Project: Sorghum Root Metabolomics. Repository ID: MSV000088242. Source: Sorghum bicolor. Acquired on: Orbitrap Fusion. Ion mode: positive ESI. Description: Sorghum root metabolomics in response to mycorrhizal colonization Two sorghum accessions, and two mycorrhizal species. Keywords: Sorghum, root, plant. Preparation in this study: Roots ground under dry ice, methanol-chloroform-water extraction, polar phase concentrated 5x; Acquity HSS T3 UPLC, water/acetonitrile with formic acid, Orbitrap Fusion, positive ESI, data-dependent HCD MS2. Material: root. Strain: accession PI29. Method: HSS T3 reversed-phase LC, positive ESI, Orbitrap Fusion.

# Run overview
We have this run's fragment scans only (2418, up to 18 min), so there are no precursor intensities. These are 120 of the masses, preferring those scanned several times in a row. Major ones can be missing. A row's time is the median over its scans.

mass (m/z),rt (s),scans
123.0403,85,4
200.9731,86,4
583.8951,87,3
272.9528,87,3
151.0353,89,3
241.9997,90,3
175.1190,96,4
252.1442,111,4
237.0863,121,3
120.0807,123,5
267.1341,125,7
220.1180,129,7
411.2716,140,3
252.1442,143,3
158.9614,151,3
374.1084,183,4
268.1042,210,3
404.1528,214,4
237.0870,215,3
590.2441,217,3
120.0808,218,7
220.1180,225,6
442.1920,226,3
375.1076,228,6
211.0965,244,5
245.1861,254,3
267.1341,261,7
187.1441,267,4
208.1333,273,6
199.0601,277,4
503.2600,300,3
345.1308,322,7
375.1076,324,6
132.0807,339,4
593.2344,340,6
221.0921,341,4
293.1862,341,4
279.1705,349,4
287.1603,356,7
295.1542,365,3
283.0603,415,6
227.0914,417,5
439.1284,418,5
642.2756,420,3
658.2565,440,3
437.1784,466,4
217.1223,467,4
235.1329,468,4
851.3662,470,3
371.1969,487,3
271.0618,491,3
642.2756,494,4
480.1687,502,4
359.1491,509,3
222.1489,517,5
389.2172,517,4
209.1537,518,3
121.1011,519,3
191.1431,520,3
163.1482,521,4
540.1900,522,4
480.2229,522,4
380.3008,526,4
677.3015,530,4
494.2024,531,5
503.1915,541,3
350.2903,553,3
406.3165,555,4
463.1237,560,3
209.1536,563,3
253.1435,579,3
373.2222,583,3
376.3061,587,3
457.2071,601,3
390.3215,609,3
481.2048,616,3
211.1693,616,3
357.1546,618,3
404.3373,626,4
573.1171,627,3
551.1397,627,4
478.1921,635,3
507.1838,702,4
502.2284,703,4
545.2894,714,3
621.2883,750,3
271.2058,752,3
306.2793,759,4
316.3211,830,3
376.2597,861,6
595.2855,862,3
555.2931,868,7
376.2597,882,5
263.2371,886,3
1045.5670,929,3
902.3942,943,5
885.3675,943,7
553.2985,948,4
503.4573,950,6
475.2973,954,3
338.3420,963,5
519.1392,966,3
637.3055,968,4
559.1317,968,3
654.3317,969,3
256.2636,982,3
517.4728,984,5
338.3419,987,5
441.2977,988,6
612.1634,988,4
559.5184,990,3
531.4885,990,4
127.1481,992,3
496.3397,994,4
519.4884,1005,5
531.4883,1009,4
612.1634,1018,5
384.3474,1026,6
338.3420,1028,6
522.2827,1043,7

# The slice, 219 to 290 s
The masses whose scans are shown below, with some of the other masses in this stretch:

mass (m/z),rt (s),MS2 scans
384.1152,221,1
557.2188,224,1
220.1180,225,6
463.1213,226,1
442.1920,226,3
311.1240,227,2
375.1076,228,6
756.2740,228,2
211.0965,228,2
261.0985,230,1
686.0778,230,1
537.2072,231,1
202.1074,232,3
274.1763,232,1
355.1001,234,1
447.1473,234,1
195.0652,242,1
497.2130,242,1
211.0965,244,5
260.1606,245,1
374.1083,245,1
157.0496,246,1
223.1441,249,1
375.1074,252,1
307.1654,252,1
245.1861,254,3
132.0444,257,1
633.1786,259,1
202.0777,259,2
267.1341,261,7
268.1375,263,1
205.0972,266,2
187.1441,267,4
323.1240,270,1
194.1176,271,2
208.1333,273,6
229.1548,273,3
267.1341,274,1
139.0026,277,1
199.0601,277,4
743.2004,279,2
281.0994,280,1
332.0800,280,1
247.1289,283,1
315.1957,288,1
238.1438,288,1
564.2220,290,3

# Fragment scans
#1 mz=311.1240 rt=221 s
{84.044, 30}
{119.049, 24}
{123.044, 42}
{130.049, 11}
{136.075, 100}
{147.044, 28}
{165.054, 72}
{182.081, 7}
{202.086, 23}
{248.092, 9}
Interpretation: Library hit: Glutamyltyrosine; C14H18N2O6; [M+H]+; NC(CCC(=O)NC(Cc1ccc(O)cc1)C(=O)O)C(=O)O.
Peaks: 84.044: C4H6NO+; 119.049: C8H7O+; 123.044: C7H7O2+; 130.049: C5H8NO3+ from *C(=O)CCC(N)C(=O)O; 136.075: C8H10NO+ tyrosine immonium; 147.044: C9H7O2+; 165.054: C9H9O3+ from *C(Cc1ccc(O)cc1)C(=O)O; 182.081: C9H12NO3+ from *NC(Cc1ccc(O)cc1)C(=O)O; 202.086: C12H12NO2+

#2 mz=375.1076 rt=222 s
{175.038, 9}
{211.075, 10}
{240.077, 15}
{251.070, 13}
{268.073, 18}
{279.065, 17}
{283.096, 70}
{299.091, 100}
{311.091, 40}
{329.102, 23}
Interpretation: C19H19O8+; most likely C19H18O8 as [M+H]+. No structure assigned. Confidence 0.86.
Peaks: 175.038: C10H7O3+; 211.075: C14H11O2+; 240.077: C15H12O3+•; 251.070: C16H11O3+; 268.073: C16H12O4+•; 279.065: C17H11O4+; 283.096: C17H15O4+ loss of C2H4O4; 299.091: C17H15O5+ loss of C2H4O3; 311.091: C18H15O5+ loss of CH2O2 + H2O; 329.102: C18H17O6+ loss of CH2O2
Possible structures for C19H18O8 [M+H]+ (probability): COc1cc(C2Oc3c(OC)cc(C(=O)C(=O)O)cc3C2CO)ccc1O (in silico) 0.16; not listed 0.84

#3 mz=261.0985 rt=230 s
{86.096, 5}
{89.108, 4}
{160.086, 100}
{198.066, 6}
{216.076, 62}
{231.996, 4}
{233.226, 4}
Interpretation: C12H13N4O3+; most likely C12H12N4O3 as [M+H]+. No structure assigned. Confidence 0.92.
Peaks: 160.086: C9H10N3+; 198.066: C11H8N3O+ loss of CH5NO2; 216.076: C11H10N3O2+ loss of CH3NO

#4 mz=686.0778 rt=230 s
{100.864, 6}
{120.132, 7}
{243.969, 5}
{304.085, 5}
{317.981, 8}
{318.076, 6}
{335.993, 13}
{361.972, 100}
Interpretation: Likely inorganic or metal-containing ion. Confidence 0.65.

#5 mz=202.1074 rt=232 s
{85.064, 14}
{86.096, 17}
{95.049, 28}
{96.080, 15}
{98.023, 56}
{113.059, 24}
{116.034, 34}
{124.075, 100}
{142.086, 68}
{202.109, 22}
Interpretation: Composition C9H16NO4+; not identified further. Confidence 1.00.
Peaks: 85.064: C5H9O+; 86.096: C5H12N+; 95.049: C6H7O+; 96.080: C6H10N+; 98.023: C4H4NO2+; 113.059: C6H9O2+ loss of C3H7NO2; 116.034: C4H6NO3+ loss of C5H10O; 124.075: C7H10NO+ loss of C2H6O3; 142.086: C7H12NO2+ loss of C2H4O2; 202.109: C9H16NO4+ (precursor)

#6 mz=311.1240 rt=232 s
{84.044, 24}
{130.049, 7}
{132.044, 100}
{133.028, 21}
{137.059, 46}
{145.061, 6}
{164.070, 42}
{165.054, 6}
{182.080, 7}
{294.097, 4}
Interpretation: C14H19N2O6+; most likely C14H18N2O6 as [M+H]+. No structure assigned. Confidence 0.84.
Peaks: 84.044: C4H6NO+; 130.049: C5H8NO3+; 132.044: C8H6NO+; 133.028: C8H5O2+; 137.059: C8H9O2+; 145.061: C5H9N2O3+; 164.070: C9H10NO2+; 165.054: C9H9O3+; 182.080: C9H12NO3+

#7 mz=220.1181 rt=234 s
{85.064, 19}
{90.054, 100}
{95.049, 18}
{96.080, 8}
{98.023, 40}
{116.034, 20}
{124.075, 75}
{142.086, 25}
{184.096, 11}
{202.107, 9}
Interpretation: Neutral formula C9H17NO5 ([M+H]+); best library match pantothenic acid, SMILES CC(C)(CO)C(O)C(=O)NCCC(=O)O.
Peaks: 85.064: C5H9O+; 90.054: C3H8NO2+; 95.049: C6H7O+; 98.023: C4H4NO2+; 116.034: C4H6NO3+ from *C(=O)NCCC(=O)O; 124.075: C7H10NO+; 142.086: C7H12NO2+ loss of C2H6O3; 184.096: C9H14NO3+ loss of 2 H2O; 202.107: C9H16NO4+ loss of H2O

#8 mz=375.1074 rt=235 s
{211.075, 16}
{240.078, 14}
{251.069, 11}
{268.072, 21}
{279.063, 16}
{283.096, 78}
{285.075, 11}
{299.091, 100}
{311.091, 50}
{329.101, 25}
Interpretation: C19H19O8+; most likely C19H18O8 as [M+H]+. No structure assigned. Confidence 0.86.
Peaks: 211.075: C14H11O2+; 240.078: C15H12O3+•; 251.069: C16H11O3+; 268.072: C16H12O4+•; 279.063: C17H11O4+; 283.096: C17H15O4+ loss of C2H4O4; 285.075: C16H13O5+ loss of C3H6O3; 299.091: C17H15O5+ loss of C2H4O3; 311.091: C18H15O5+ loss of CH2O2 + H2O; 329.101: C18H17O6+ loss of CH2O2
Possible structures for C19H18O8 [M+H]+ (probability): COc1cc(C2Oc3c(OC)cc(C(=O)C(=O)O)cc3C2CO)ccc1O (in silico) 0.16; not listed 0.84

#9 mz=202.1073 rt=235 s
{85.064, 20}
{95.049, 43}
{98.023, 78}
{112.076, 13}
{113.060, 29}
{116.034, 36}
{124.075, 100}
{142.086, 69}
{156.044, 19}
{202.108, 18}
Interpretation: Composition C9H16NO4+; not identified further. Confidence 1.00.
Peaks: 85.064: C5H9O+; 95.049: C6H7O+; 98.023: C4H4NO2+; 112.076: C6H10NO+ loss of C3H6O3; 113.060: C6H9O2+ loss of C3H7NO2; 116.034: C4H6NO3+ loss of C5H10O; 124.075: C7H10NO+ loss of C2H6O3; 142.086: C7H12NO2+ loss of C2H4O2; 202.108: C9H16NO4+ (precursor)

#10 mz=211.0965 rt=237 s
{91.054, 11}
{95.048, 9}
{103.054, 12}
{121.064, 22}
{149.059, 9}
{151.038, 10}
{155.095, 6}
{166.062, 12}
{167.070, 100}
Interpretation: C11H15O4+; most likely C11H14O4 as [M+H]+. No structure assigned. Confidence 0.72.
Peaks: 91.054: C7H7+; 95.048: C6H7O+; 103.054: C8H7+; 121.064: C8H9O+ loss of C3H6O3; 149.059: C9H9O2+ loss of C2H6O2; 151.038: C8H7O3+ loss of C3H8O; 166.062: C9H10O3+•; 167.070: C9H11O3+ loss of C2H4O
Possible structures for C11H14O4 [M+H]+ (probability): 3-(4-hydroxy-3,5-dimethoxyphenyl)propanal, COc1cc(CCC=O)cc(OC)c1O 0.16; not listed 0.84

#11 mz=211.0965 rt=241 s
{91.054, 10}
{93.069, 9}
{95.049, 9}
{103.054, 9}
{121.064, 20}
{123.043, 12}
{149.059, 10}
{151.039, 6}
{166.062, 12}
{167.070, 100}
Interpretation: C11H15O4+; most likely C11H14O4 as [M+H]+. No structure assigned. Confidence 0.73.
Peaks: 91.054: C7H7+; 93.069: C7H9+; 95.049: C6H7O+; 103.054: C8H7+; 121.064: C8H9O+ loss of C3H6O3; 123.043: C7H7O2+ loss of C4H8O2; 149.059: C9H9O2+ loss of C2H6O2; 151.039: C8H7O3+ loss of C3H8O; 166.062: C9H10O3+•; 167.070: C9H11O3+ loss of C2H4O
Possible structures for C11H14O4 [M+H]+ (probability): 3-(4-hydroxy-3,5-dimethoxyphenyl)propanal, COc1cc(CCC=O)cc(OC)c1O 0.16; not listed 0.84

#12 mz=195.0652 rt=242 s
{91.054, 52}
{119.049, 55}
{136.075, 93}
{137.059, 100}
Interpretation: Composition C10H11O4+; not identified further. Confidence 1.00.
Peaks: 91.054: C7H7+; 119.049: C8H7O+ loss of C2H4O3; 137.059: C8H9O2+ loss of C2H2O2

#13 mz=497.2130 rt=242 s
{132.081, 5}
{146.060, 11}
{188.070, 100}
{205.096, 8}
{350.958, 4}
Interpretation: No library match. Ranked ion formulas (unconfirmed): C23H33N2O10+ 0.44.

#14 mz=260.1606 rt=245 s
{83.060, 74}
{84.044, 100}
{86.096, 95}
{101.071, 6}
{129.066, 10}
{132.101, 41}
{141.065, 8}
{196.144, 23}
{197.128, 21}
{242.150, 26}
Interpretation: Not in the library, but it fragments like gamma-Glutamylleucine (CC(C)CC(NC(=O)CCC(N)C(=O)O)C(=O)O) offset by -0.9840 = +HN -O. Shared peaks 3, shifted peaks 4. Likely C11H21N3O4, observed as [M+H]+. The scaffold is a hypothesis.
Peaks: 83.060: C4H7N2+; 84.044: C4H6NO+; 86.096: C5H12N+; 129.066: C5H9N2O2+; 132.101: C6H14NO2+; 141.065: C6H9N2O2+; 196.144: C10H18N3O+ loss of CH2O2 + H2O; 197.128: C10H17N2O2+ loss of CH5NO2

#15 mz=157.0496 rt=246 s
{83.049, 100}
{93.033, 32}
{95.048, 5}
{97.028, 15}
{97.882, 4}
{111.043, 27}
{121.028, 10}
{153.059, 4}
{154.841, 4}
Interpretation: Composition C7H9O4+; not identified further. Confidence 1.00.
Peaks: 83.049: C5H7O+ loss of C2H2O3; 93.033: C6H5O+ loss of CH2O2 + H2O; 95.048: C6H7O+ loss of CH2O3; 97.028: C5H5O2+ loss of C2H4O2; 111.043: C6H7O2+ loss of CH2O2; 121.028: C7H5O2+ loss of 2 H2O

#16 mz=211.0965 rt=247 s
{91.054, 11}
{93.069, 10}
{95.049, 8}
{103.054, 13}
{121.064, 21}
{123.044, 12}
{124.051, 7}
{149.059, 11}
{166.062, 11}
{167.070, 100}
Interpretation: C11H15O4+; most likely C11H14O4 as [M+H]+. No structure assigned. Confidence 0.73.
Peaks: 91.054: C7H7+; 93.069: C7H9+; 95.049: C6H7O+; 103.054: C8H7+; 121.064: C8H9O+ loss of C3H6O3; 123.044: C7H7O2+ loss of C4H8O2; 149.059: C9H9O2+ loss of C2H6O2; 166.062: C9H10O3+•; 167.070: C9H11O3+ loss of C2H4O
Possible structures for C11H14O4 [M+H]+ (probability): 3-(4-hydroxy-3,5-dimethoxyphenyl)propanal, COc1cc(CCC=O)cc(OC)c1O 0.16; not listed 0.84

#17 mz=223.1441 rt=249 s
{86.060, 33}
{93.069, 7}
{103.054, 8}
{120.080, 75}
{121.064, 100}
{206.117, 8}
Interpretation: Composition C12H19N2O2+; not identified further. Confidence 1.00.
Peaks: 86.060: C4H8NO+; 93.069: C7H9+; 103.054: C8H7+; 120.080: C8H10N+; 121.064: C8H9O+; 206.117: C12H16NO2+ loss of NH3

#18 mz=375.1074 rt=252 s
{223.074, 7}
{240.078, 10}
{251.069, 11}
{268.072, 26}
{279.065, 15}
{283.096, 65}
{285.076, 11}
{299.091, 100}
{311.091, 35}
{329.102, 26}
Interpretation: C19H19O8+; most likely C19H18O8 as [M+H]+. No structure assigned. Confidence 0.86.
Peaks: 223.074: C15H11O2+; 240.078: C15H12O3+•; 251.069: C16H11O3+; 268.072: C16H12O4+•; 279.065: C17H11O4+; 283.096: C17H15O4+ loss of C2H4O4; 299.091: C17H15O5+ loss of C2H4O3; 311.091: C18H15O5+ loss of CH2O2 + H2O
Possible structures for C19H18O8 [M+H]+ (probability): COc1cc(C2Oc3c(OC)cc(C(=O)C(=O)O)cc3C2CO)ccc1O (in silico) 0.16; not listed 0.84

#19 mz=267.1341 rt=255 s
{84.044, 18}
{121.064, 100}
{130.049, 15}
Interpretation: C13H19N2O4+; most likely C13H18N2O4 as [M+H]+. No structure assigned. Confidence 1.00.
Peaks: 84.044: C4H6NO+; 121.064: C8H9O+; 130.049: C5H8NO3+
Possible structures for C13H18N2O4 [M+H]+ (probability): gamma-glutamyltyramine, NC(CCC(=O)NCCc1ccc(O)cc1)C(=O)O 0.56; not listed 0.44

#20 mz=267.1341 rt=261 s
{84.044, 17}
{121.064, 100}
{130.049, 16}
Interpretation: C13H19N2O4+; most likely C13H18N2O4 as [M+H]+. No structure assigned. Confidence 1.00.
Peaks: 84.044: C4H6NO+; 121.064: C8H9O+; 130.049: C5H8NO3+
Possible structures for C13H18N2O4 [M+H]+ (probability): gamma-glutamyltyramine, NC(CCC(=O)NCCc1ccc(O)cc1)C(=O)O 0.56; not listed 0.44

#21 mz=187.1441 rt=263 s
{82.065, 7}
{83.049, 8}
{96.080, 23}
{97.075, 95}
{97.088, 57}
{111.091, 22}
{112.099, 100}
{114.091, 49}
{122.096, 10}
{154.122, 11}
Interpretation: C9H19N2O2+; most likely C9H18N2O2 as [M+H]+. No structure assigned. Confidence 0.91.
Peaks: 82.065: C5H8N+; 83.049: C5H7O+; 96.080: C6H10N+ loss of C3H9NO2; 97.075: C5H9N2+ loss of C4H10O2; 111.091: C6H11N2+ loss of C3H8O2; 114.091: C6H12NO+ loss of C3H7NO; 122.096: C8H12N+

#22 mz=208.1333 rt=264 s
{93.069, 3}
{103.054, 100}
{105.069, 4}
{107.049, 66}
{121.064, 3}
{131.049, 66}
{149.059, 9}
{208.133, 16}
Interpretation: Composition C12H18NO2+; not identified further. Confidence 1.00.
Peaks: 103.054: C8H7+; 105.069: C8H9+; 107.049: C7H7O+; 131.049: C9H7O+; 149.059: C9H9O2+ loss of C3H9N; 208.133: C12H18NO2+ (precursor)

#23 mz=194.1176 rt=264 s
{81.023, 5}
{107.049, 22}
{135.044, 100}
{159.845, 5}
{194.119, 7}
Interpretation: Composition C11H16NO2+; not identified further. Confidence 0.99.
Peaks: 107.049: C7H7O+ loss of C4H9NO; 135.044: C8H7O2+ loss of C3H9N; 194.119: C11H16NO2+ (precursor)

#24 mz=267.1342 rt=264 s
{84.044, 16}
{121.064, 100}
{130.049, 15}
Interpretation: C13H19N2O4+; most likely C13H18N2O4 as [M+H]+. No structure assigned. Confidence 1.00. Class: Carboxylic acids and derivatives.
Peaks: 84.044: C4H6NO+; 121.064: C8H9O+; 130.049: C5H8NO3+
Possible structures for C13H18N2O4 [M+H]+ (probability): gamma-glutamyltyramine, NC(CCC(=O)NCCc1ccc(O)cc1)C(=O)O 0.56; not listed 0.44

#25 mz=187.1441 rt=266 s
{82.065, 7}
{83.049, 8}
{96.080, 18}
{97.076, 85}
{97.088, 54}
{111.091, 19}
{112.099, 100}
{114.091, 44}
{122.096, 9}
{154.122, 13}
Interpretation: C9H19N2O2+; most likely C9H18N2O2 as [M+H]+. No structure assigned. Confidence 0.91.
Peaks: 82.065: C5H8N+; 83.049: C5H7O+; 96.080: C6H10N+ loss of C3H9NO2; 97.076: C5H9N2+ loss of C4H10O2; 111.091: C6H11N2+ loss of C3H8O2; 114.091: C6H12NO+ loss of C3H7NO; 122.096: C8H12N+

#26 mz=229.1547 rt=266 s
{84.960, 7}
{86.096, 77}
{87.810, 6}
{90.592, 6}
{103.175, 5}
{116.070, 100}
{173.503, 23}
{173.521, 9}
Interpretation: C11H21N2O3+; most likely C11H20N2O3 as [M+H]+. No structure assigned. Confidence 0.89. Class: Carboxylic acids and derivatives.
Peaks: 86.096: C5H12N+; 116.070: C5H10NO2+
Possible structures for C11H20N2O3 [M+H]+ (probability): H-Ile-Pro-OH, CCC(C)C(N)C(=O)N1CCCC1C(=O)O 0.40; Leucylproline, CC(C)CC(N)C(=O)N1CCCC1C(=O)O 0.12; not listed 0.48

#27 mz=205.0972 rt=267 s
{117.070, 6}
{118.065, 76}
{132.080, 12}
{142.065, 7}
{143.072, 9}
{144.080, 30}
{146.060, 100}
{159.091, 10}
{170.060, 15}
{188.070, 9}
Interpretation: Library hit: Tryptophan; C11H12N2O2; [M+H]+; NC(Cc1c[nH]c2ccccc12)C(=O)O. Compound class: Organoheterocyclic compounds > Indoles and derivatives.
Peaks: 117.070: C9H9+ loss of C2H4N2O2; 118.065: C8H8N+ from *c1c[nH]c2ccccc12; 132.080: C9H10N+ from *Cc1c[nH]c2ccccc12; 142.065: C10H8N+ loss of CH5NO2; 144.080: C10H10N+ loss of CH3NO2; 146.060: C9H8NO+ loss of C2H5NO; 159.091: C10H11N2+ tryptophan immonium; 170.060: C11H8NO+ loss of H2O + NH3; 188.070: C11H10NO2+ loss of NH3

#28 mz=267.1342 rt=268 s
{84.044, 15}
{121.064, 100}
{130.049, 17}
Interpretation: C13H19N2O4+; most likely C13H18N2O4 as [M+H]+. No structure assigned. Confidence 1.00. Class: Carboxylic acids and derivatives.
Peaks: 84.044: C4H6NO+; 121.064: C8H9O+; 130.049: C5H8NO3+
Possible structures for C13H18N2O4 [M+H]+ (probability): gamma-glutamyltyramine, NC(CCC(=O)NCCc1ccc(O)cc1)C(=O)O 0.56; not listed 0.44

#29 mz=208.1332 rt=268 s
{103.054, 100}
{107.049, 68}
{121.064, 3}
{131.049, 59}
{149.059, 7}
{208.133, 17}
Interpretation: Composition C12H18NO2+; not identified further. Confidence 1.00.
Peaks: 103.054: C8H7+; 107.049: C7H7O+; 131.049: C9H7O+; 149.059: C9H9O2+ loss of C3H9N; 208.133: C12H18NO2+ (precursor)

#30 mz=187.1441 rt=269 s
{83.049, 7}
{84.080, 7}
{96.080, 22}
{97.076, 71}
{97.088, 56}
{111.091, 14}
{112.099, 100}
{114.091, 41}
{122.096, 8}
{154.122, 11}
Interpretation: C9H19N2O2+; most likely C9H18N2O2 as [M+H]+. No structure assigned. Confidence 0.91.
Peaks: 83.049: C5H7O+; 84.080: C5H10N+; 96.080: C6H10N+ loss of C3H9NO2; 97.076: C5H9N2+ loss of C4H10O2; 111.091: C6H11N2+ loss of C3H8O2; 114.091: C6H12NO+ loss of C3H7NO; 122.096: C8H12N+

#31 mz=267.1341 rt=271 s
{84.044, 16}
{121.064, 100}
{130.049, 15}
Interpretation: C13H19N2O4+; most likely C13H18N2O4 as [M+H]+. No structure assigned. Confidence 1.00. Class: Carboxylic acids and derivatives.
Peaks: 84.044: C4H6NO+; 121.064: C8H9O+; 130.049: C5H8NO3+
Possible structures for C13H18N2O4 [M+H]+ (probability): gamma-glutamyltyramine, NC(CCC(=O)NCCc1ccc(O)cc1)C(=O)O 0.56; not listed 0.44

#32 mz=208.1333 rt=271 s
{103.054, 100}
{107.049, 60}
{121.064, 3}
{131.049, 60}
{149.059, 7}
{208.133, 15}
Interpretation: Composition C12H18NO2+; not identified further. Confidence 1.00.
Peaks: 103.054: C8H7+; 107.049: C7H7O+; 131.049: C9H7O+; 149.059: C9H9O2+ loss of C3H9N; 208.133: C12H18NO2+ (precursor)

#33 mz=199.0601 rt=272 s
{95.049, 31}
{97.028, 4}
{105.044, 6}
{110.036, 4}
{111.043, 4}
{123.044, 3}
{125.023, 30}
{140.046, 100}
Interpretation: C9H10O5, [M+H]+: Syringic acid or an isomer (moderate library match). COc1cc(C(=O)O)cc(OC)c1O. (Benzene and substituted derivatives).
Peaks: 95.049: C6H7O+; 97.028: C5H5O2+; 111.043: C6H7O2+ loss of C3H4O3; 123.044: C7H7O2+ loss of C2H4O3; 125.023: C6H5O3+ loss of C3H6O2; 140.046: C7H8O3+•

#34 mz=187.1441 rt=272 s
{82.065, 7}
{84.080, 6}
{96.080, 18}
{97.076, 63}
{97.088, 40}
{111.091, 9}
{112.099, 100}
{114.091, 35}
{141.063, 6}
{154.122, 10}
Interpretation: C9H19N2O2+; most likely C9H18N2O2 as [M+H]+. No structure assigned. Confidence 0.91.
Peaks: 82.065: C5H8N+; 84.080: C5H10N+; 96.080: C6H10N+ loss of C3H9NO2; 97.076: C5H9N2+ loss of C4H10O2; 111.091: C6H11N2+ loss of C3H8O2; 114.091: C6H12NO+ loss of C3H7NO

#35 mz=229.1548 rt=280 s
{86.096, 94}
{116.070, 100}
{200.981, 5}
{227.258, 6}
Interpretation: C11H21N2O3+; most likely C11H20N2O3 as [M+H]+. No structure assigned. Confidence 0.93. Class: Carboxylic acids and derivatives.
Peaks: 86.096: C5H12N+; 116.070: C5H10NO2+
Possible structures for C11H20N2O3 [M+H]+ (probability): H-Ile-Pro-OH, CCC(C)C(N)C(=O)N1CCCC1C(=O)O 0.29; Leucylproline, CC(C)CC(N)C(=O)N1CCCC1C(=O)O 0.11; not listed 0.60

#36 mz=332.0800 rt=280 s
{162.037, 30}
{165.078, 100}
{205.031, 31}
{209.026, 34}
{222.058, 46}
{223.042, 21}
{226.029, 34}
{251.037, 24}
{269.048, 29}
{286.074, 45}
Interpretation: C13H18NO7S+; most likely C13H17NO7S as [M+H]+. No structure assigned. Confidence 0.93. Class: Carboxylic acids and derivatives.
Peaks: 162.037: C9H8NS+; 165.078: C9H11NO2+•; 205.031: C11H9O2S+; 209.026: C10H9O3S+; 222.058: C11H12NO2S+; 223.042: C11H11O3S+; 226.029: C10H10O4S+•; 251.037: C12H11O4S+; 269.048: C12H13O5S+ loss of CH5NO2; 286.074: C12H16NO5S+ loss of CH2O2
Possible structures for C13H17NO7S [M+H]+ (probability): COc1cc(CC(N)C(=O)O)cc(SCC(O)C(=O)O)c1O (in silico) 0.12; COc1c(O)cc(CC(N)C(=O)O)cc1SCC(O)C(=O)O (in silico) 0.06; not listed 0.82

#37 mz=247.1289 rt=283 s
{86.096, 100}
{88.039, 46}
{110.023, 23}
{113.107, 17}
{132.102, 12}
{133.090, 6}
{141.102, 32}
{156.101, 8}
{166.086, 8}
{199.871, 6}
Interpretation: Tentatively aspartylleucine, CC(C)CC(NC(=O)C(N)CC(=O)O)C(=O)O or a related isomer (C10H18N2O5, [M+H]+). Confidence 0.62.
Peaks: 86.096: C5H12N+; 88.039: C3H6NO2+; 110.023: C5H4NO2+; 113.107: C6H13N2+; 132.102: C6H14NO2+; 141.102: C7H13N2O+; 156.101: C8H14NO2+ loss of C2H5NO3; 166.086: C9H12NO2+

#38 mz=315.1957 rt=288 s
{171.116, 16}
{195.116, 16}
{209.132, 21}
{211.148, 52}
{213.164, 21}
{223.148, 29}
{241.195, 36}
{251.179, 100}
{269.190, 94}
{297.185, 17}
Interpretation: Composition C20H27O3+; not identified further. Confidence 1.00. Class: Prenol lipids.
Peaks: 171.116: C13H15+; 195.116: C15H15+; 209.132: C16H17+; 211.148: C16H19+; 213.164: C16H21+; 223.148: C17H19+ loss of C3H8O3; 241.195: C18H25+ loss of C2H2O3; 251.179: C19H23+ loss of CH2O2 + H2O; 269.190: C19H25O+ loss of CH2O2

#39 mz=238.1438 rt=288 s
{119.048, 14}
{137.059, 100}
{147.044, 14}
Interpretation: C13H20NO3+; most likely C13H20NO3 as [M]+. No structure assigned. Confidence 0.86.
Peaks: 119.048: C8H7O+; 137.059: C8H9O2+
Possible structures for C13H20NO3 [M]+ (probability): COC(=O)C(Cc1ccc(O)cc1)[N+](C)(C)C (in silico) 0.22; not listed 0.78

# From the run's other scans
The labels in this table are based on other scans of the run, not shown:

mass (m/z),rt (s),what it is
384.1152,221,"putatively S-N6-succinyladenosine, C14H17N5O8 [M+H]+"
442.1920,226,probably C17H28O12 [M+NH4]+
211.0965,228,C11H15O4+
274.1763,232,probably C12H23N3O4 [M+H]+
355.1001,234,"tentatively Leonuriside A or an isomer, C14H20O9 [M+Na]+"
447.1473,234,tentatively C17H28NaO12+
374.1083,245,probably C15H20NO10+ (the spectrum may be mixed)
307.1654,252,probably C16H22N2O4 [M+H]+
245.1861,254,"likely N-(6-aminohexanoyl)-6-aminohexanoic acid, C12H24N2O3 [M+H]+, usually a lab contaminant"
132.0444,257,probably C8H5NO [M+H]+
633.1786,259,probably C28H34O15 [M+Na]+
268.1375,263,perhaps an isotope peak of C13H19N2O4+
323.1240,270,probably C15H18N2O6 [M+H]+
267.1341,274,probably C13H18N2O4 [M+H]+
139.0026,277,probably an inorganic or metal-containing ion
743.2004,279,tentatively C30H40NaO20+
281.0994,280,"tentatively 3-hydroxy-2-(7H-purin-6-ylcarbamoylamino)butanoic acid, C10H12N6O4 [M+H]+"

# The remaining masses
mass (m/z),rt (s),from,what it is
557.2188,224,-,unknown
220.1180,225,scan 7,"putatively pantothenic acid, C9H17NO5 [M+H]+"
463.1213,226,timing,probably [M+K]+ of the molecule that gives 442.1920 (C17H28O12)
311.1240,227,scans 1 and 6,"putatively Glutamyltyrosine, C14H18N2O6 [M+H]+"
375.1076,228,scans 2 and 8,probably C19H18O8 [M+H]+
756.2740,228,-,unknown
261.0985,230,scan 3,probably C12H12N4O3 [M+H]+
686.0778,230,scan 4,probably an inorganic or metal-containing ion
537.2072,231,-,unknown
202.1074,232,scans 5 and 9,C9H16NO4+
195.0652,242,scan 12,C10H11O4+
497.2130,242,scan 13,unknown
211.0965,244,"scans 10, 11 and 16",probably C11H14O4 [M+H]+
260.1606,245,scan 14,probably C11H21N3O4 [M+H]+
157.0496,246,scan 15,C7H9O4+
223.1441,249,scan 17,C12H19N2O2+
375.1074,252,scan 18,probably C19H18O8 [M+H]+
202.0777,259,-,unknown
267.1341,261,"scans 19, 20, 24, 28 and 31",probably C13H18N2O4 [M+H]+
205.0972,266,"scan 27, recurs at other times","putatively Tryptophan, C11H12N2O2 [M+H]+ (perhaps background, or a peak's tail)"
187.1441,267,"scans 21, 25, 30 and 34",probably C9H18N2O2 [M+H]+
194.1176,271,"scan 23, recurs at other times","C11H16NO2+ (perhaps background, or a peak's tail)"
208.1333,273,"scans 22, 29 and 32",C12H18NO2+
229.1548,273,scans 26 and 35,probably C11H20N2O3 [M+H]+
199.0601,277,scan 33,"tentatively Syringic acid or an isomer, C9H10O5 [M+H]+"
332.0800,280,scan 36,probably C13H17NO7S [M+H]+
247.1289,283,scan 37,"tentatively aspartylleucine or an isomer, C10H18N2O5 [M+H]+"
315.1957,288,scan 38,C20H27O3+
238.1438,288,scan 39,probably C13H20NO3 [M]+
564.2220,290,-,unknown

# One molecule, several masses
- At 226 s, 2 masses probably come from one molecule, C17H28O12: 442.1920 [M+NH4]+ and 463.1213 [M+K]+.